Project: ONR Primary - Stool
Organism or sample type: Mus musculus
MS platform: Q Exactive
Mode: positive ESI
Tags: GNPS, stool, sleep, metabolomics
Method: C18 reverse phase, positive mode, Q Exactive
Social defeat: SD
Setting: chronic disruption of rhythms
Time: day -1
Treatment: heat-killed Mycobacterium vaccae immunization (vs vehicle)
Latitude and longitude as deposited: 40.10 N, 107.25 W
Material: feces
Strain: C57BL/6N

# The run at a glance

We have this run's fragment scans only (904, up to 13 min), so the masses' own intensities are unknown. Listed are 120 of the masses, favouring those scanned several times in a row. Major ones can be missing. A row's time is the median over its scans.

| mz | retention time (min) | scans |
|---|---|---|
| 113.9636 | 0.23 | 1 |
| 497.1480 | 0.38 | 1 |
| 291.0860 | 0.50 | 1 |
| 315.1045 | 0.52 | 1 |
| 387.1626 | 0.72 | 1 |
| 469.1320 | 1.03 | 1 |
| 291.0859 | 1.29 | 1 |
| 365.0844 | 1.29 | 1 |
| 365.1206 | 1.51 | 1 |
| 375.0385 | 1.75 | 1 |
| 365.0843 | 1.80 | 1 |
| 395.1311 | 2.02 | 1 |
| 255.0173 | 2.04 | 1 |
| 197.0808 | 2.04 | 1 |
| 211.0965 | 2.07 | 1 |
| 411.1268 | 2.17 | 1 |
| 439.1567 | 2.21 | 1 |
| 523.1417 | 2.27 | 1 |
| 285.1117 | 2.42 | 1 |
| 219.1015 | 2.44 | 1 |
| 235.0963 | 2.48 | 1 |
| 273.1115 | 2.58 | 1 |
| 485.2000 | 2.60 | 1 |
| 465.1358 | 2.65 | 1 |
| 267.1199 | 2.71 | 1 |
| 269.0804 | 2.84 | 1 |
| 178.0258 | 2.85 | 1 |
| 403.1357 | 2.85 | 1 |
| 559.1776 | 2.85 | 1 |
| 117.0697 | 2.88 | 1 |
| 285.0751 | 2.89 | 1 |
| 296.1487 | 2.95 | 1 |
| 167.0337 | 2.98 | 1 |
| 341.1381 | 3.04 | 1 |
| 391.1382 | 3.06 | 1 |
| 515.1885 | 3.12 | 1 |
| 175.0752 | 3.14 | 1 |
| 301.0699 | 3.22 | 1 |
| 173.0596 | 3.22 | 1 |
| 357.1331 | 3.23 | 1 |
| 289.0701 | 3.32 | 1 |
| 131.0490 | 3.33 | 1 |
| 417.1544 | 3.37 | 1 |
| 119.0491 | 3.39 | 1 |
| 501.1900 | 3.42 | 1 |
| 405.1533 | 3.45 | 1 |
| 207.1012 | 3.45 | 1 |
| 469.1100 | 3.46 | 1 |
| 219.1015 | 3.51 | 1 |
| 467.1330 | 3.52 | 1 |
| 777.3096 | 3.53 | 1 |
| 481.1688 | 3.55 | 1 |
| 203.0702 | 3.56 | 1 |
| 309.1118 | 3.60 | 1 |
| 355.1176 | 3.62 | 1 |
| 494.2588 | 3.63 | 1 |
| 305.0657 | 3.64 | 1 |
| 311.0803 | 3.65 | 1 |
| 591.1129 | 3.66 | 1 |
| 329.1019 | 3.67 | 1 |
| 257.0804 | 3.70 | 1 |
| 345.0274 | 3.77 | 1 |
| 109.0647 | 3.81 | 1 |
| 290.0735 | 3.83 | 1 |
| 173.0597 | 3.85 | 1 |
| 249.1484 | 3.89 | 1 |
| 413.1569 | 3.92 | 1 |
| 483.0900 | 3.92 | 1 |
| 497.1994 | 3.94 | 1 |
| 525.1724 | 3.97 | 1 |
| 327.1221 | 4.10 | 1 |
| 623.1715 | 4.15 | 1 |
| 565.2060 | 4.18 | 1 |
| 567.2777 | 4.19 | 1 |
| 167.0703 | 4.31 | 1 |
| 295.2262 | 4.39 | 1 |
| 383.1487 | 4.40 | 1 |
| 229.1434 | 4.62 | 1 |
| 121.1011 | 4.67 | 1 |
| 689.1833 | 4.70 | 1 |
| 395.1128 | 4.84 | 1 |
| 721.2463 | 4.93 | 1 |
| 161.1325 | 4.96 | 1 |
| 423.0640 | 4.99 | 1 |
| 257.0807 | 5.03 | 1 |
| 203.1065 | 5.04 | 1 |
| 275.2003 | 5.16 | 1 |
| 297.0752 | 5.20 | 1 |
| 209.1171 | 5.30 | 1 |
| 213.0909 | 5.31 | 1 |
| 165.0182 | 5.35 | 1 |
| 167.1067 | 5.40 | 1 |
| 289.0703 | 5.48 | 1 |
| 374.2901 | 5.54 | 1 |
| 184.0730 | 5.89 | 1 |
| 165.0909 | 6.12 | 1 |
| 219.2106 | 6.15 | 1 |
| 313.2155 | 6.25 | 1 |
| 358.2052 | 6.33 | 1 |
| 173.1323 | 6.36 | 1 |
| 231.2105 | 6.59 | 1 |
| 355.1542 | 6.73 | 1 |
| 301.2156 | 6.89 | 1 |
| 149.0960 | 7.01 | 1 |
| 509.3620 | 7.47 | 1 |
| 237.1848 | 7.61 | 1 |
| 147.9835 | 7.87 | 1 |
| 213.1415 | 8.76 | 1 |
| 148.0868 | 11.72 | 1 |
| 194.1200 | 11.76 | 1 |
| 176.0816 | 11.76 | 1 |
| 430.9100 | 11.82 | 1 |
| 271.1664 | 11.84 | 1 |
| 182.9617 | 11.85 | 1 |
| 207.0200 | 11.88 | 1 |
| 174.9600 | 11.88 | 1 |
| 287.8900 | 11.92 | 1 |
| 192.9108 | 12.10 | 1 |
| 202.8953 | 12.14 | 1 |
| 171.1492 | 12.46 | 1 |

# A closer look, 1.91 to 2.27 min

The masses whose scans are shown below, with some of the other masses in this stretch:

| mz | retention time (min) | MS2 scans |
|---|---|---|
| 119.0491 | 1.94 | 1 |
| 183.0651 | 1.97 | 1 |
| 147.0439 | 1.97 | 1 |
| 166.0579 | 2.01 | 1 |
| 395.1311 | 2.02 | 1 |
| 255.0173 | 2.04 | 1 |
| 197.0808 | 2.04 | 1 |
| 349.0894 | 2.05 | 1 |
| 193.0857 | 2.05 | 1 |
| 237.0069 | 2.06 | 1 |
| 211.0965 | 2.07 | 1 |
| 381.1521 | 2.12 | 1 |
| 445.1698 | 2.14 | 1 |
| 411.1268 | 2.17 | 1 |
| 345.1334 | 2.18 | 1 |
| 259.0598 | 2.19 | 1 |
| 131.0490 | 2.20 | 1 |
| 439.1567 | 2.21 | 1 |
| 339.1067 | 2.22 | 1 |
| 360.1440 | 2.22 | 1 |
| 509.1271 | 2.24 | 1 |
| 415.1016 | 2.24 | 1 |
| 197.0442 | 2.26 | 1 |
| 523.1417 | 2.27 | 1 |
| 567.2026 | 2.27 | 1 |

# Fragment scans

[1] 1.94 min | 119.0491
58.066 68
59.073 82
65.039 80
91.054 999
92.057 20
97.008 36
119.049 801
The ion is C8H7O+. May be an in-source fragment. Confidence 1.00.
Annotated peaks: 119.049 = C8H7O+ precursor; 91.054 = C7H7+ loss of CO; 65.039 = C5H5+ loss of C3H2O

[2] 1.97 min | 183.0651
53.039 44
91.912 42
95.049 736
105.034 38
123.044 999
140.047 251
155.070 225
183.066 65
Neutral formula C9H10O4 ([M+H]+); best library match Syringaldehyde, SMILES COc1cc(C=O)cc(OC)c1O. Belongs to Benzenoids > Phenols.
Annotated peaks: 183.066 = C9H11O4+ precursor; 155.070 = C8H11O3+ loss of CO; 140.047 = C7H8O3+•; 123.044 = C7H7O2+ loss of C2H4O2; 95.049 = C6H7O+ loss of C3H4O3; 53.039 = C4H5+ loss of C5H6O4

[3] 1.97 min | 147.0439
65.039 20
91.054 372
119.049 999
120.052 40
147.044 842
The ion is C9H7O2+. Confidence 1.00.
Annotated peaks: 147.044 = C9H7O2+ precursor; 119.049 = C8H7O+ loss of CO; 91.054 = C7H7+ loss of C2O2

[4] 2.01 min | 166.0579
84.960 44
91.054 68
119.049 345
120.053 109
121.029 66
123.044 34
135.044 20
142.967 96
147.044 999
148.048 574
Losses from the precursor: H2O to 148.048. Small ions: 91.054 C7H7+. No confident formula. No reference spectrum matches.

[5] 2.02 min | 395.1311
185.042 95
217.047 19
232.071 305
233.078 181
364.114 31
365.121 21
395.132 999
Syringin, C17H24O9, [M+Na]+, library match (level 2). SMILES COc1cc(C=CCO)cc(OC)c1OC1OC(CO)C(O)C(O)C1O Isomers are not excluded.
Annotated peaks: 395.132 = C17H24NaO9+ precursor; 365.121 = C16H22NaO8+ loss of CH2O; 233.078 = C11H14NaO4+ loss of C6H10O5; 232.071 = C11H13NaO4+•; 217.047 = C10H10NaO4+ loss of C7H14O5; 185.042 = C6H10NaO5+

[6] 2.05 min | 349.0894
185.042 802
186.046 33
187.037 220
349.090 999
Ion C15H18NaO8+, likely [M+Na]+ of C15H18O8; structure open. Confidence 0.99.
Annotated peaks: 349.090 = C15H18NaO8+ precursor; 187.037 = C9H8NaO3+ loss of C6H10O5; 185.042 = C6H10NaO5+ loss of C9H8O3
Candidates for C15H18O8 [M+Na]+, with the chance of each: O=C(C=Cc1ccccc1O)OC1OC(CO)C(O)C(O)C1O: 0.08; O=C(O)C=Cc1ccccc1OC1OC(CO)C(O)C(O)C1O: 0.05; O=C(O)C=Cc1ccc(OC2OC(CO)C(O)C(O)C2O)cc1: 0.05; Coumaroyl Hexoside, O=C(C=Cc1ccc(O)cc1)OC1OC(CO)C(O)C(O)C1O: 0.05; none of these: 0.77

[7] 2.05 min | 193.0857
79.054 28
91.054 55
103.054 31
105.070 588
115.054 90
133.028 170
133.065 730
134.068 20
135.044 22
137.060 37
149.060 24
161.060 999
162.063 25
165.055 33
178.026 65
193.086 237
The ion is C11H13O3+. Confidence 1.00.
Annotated peaks: 193.086 = C11H13O3+ precursor; 161.060 = C10H9O2+ loss of CH4O; 133.065 = C9H9O+ loss of C2H4O2; 133.028 = C8H5O2+ loss of C3H8O; 115.054 = C9H7+ loss of C2H6O3; 105.070 = C8H9+ loss of C3H4O3; 91.054 = C7H7+ loss of C4H6O3

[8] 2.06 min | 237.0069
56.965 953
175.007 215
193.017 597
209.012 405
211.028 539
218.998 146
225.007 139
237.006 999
Losses from the precursor: CO to 209.012, CO2 to 193.017. No confident formula. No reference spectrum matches.

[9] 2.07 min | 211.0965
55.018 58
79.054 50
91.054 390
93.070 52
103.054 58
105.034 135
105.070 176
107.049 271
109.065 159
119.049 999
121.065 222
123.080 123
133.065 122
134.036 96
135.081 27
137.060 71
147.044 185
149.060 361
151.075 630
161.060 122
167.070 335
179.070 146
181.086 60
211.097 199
The ion is C11H15O4+. Confidence 1.00.
Annotated peaks: 211.097 = C11H15O4+ precursor; 181.086 = C10H13O3+ loss of CH2O; 179.070 = C10H11O3+ loss of CH4O; 167.070 = C9H11O3+ loss of C2H4O; 161.060 = C10H9O2+; 151.075 = C9H11O2+ loss of C2H4O2; 149.060 = C9H9O2+ loss of C2H6O2; 147.044 = C9H7O2+; 137.060 = C8H9O2+ loss of C3H6O2; 133.065 = C9H9O+ loss of C2H6O3; 123.080 = C8H11O+ loss of C3H4O3; 121.065 = C8H9O+ loss of C3H6O3; 119.049 = C8H7O+ loss of C3H8O3; 109.065 = C7H9O+ loss of C4H6O3; 107.049 = C7H7O+ loss of C4H8O3; 105.070 = C8H9+ loss of C3H6O4; 105.034 = C7H5O+ loss of C4H10O3; 103.054 = C8H7+ loss of C3H8O4; 93.070 = C7H9+ loss of C4H6O4; 91.054 = C7H7+ loss of C4H8O4; 79.054 = C6H7+ loss of C5H8O4; 55.018 = C3H3O+ loss of C8H12O3

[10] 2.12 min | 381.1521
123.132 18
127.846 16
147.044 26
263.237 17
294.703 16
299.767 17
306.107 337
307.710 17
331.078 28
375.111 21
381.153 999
Candidate ion formulas, none certain: C23H25O3S+ 0.09. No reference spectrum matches.

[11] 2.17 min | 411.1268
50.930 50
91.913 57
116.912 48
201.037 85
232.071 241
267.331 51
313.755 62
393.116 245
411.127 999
Losses from the precursor: H2O to 393.116. Candidate ion formulas, none certain: C17H24NaO10+ 0.24. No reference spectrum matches.

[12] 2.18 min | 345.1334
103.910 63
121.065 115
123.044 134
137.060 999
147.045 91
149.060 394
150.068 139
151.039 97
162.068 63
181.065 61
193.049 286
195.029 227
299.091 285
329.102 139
Best ion formula, uncertain: C19H21O6+. Confidence 0.84.
Annotated peaks: 329.102 = C18H17O6+ loss of CH4; 299.091 = C17H15O5+ loss of C2H6O; 195.029 = C9H7O5+ loss of C10H14O; 193.049 = C10H9O4+ loss of C9H12O2; 181.065 = C13H9O+ loss of C6H12O5; 151.039 = C8H7O3+ loss of C11H14O3; 150.068 = C9H10O2+•; 149.060 = C9H9O2+ loss of C10H12O4; 147.045 = C9H7O2+ loss of C10H14O4; 137.060 = C8H9O2+; 123.044 = C7H7O2+; 121.065 = C8H9O+

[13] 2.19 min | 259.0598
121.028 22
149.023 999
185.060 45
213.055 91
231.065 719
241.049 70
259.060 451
The ion is C14H11O5+. Confidence 1.00.
Annotated peaks: 259.060 = C14H11O5+ precursor; 241.049 = C14H9O4+ loss of H2O; 231.065 = C13H11O4+ loss of CO; 213.055 = C13H9O3+ loss of CH2O2; 185.060 = C12H9O2+ loss of C2H2O3; 149.023 = C8H5O3+ loss of C6H6O2

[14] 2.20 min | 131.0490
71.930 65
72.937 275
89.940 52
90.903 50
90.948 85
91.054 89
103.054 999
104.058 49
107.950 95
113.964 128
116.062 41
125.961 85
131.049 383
The ion is C9H7O+. Confidence 1.00.
Annotated peaks: 131.049 = C9H7O+ precursor; 103.054 = C8H7+ loss of CO
Candidates for C9H8O2 [M+H-H2O]+, with the chance of each: Cinnamic acid, O=C(O)C=Cc1ccccc1: 0.14; none of these: 0.86

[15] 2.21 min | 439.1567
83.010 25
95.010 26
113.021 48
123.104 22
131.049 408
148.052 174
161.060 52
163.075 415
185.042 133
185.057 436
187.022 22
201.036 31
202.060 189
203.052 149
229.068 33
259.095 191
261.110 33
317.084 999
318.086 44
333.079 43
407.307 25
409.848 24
Candidate ion formulas, none certain: C19H28NaO10+ 0.36. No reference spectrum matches.

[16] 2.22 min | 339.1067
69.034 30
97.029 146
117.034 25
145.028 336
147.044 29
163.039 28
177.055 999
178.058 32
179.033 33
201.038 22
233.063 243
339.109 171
Best ion formula, uncertain: C16H19O8+. Confidence 0.79. Likely class: Cinnamic acids and derivatives.
Annotated peaks: 339.109 = C16H19O8+ precursor; 177.055 = C10H9O3+ loss of C6H10O5; 145.028 = C9H5O2+ loss of C7H14O6; 97.029 = C5H5O2+

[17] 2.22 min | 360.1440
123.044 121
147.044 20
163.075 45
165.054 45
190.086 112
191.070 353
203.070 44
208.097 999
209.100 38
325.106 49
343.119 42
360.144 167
The ion is C19H22NO6+. Confidence 0.99. Likely class: Flavonoids.
Annotated peaks: 360.144 = C19H22NO6+ precursor; 343.119 = C19H19O6+ loss of NH3; 325.106 = C19H17O5+ loss of H2O + NH3; 208.097 = C11H14NO3+ loss of C8H8O3; 203.070 = C12H11O3+ loss of C7H11NO3; 191.070 = C11H11O3+ loss of C8H11NO3; 190.086 = C11H12NO2+ loss of C8H10O4; 165.054 = C9H9O3+ loss of C10H13NO3; 163.075 = C10H11O2+ loss of C9H11NO4; 123.044 = C7H7O2+

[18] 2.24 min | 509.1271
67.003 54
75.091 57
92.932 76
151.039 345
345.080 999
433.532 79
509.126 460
Candidate ion formulas, none certain: C21H26NaO13+ 0.21. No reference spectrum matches.

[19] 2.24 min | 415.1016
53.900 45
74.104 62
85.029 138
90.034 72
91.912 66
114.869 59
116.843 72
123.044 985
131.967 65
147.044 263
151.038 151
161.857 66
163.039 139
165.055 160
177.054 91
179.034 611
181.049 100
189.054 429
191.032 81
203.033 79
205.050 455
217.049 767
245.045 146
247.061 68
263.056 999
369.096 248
The ion is C21H19O9+. Confidence 0.94. Likely class: Flavonoids.
Annotated peaks: 369.096 = C20H17O7+ loss of CH2O2; 263.056 = C13H11O6+ loss of C8H8O3; 245.045 = C13H9O5+ loss of C8H10O4; 217.049 = C12H9O4+ loss of C9H10O5; 205.050 = C11H9O4+; 203.033 = C11H7O4+; 189.054 = C11H9O3+; 181.049 = C9H9O4+; 179.034 = C9H7O4+; 177.054 = C10H9O3+; 165.055 = C9H9O3+; 163.039 = C9H7O3+; 151.038 = C8H7O3+; 147.044 = C9H7O2+; 123.044 = C7H7O2+; 85.029 = C4H5O2+

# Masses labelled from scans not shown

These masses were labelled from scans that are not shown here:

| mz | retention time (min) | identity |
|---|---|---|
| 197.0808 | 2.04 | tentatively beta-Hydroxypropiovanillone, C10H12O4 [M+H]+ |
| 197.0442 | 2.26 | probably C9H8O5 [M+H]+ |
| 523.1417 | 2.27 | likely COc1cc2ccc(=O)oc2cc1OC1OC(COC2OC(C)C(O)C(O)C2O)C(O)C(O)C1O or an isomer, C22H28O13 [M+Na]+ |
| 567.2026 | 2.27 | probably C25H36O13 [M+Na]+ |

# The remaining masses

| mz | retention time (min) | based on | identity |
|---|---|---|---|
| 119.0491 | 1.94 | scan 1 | C8H7O+ |
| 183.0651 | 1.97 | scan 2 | putatively Syringaldehyde, C9H10O4 [M+H]+ |
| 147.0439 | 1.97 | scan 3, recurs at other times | C9H7O2+ (perhaps background, or a peak's tail) |
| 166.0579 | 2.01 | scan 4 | not assigned |
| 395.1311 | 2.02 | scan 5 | putatively Syringin or an isomer, C17H24O9 [M+Na]+ |
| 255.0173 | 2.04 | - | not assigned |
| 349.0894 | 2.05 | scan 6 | probably C15H18O8 [M+Na]+ |
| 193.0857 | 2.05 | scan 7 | C11H13O3+ |
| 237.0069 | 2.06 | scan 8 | not assigned |
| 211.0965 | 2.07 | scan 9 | C11H15O4+ |
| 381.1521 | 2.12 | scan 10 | not assigned |
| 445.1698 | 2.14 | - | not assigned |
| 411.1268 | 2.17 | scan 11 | not assigned |
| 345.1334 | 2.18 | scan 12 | tentatively C19H21O6+ |
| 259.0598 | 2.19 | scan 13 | C14H11O5+ |
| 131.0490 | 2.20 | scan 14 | C9H7O+ |
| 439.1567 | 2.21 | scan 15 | not assigned |
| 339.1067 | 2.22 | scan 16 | tentatively C16H19O8+ |
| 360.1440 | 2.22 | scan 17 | C19H22NO6+ |
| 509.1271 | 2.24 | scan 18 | not assigned |
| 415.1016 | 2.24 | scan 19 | C21H19O9+ |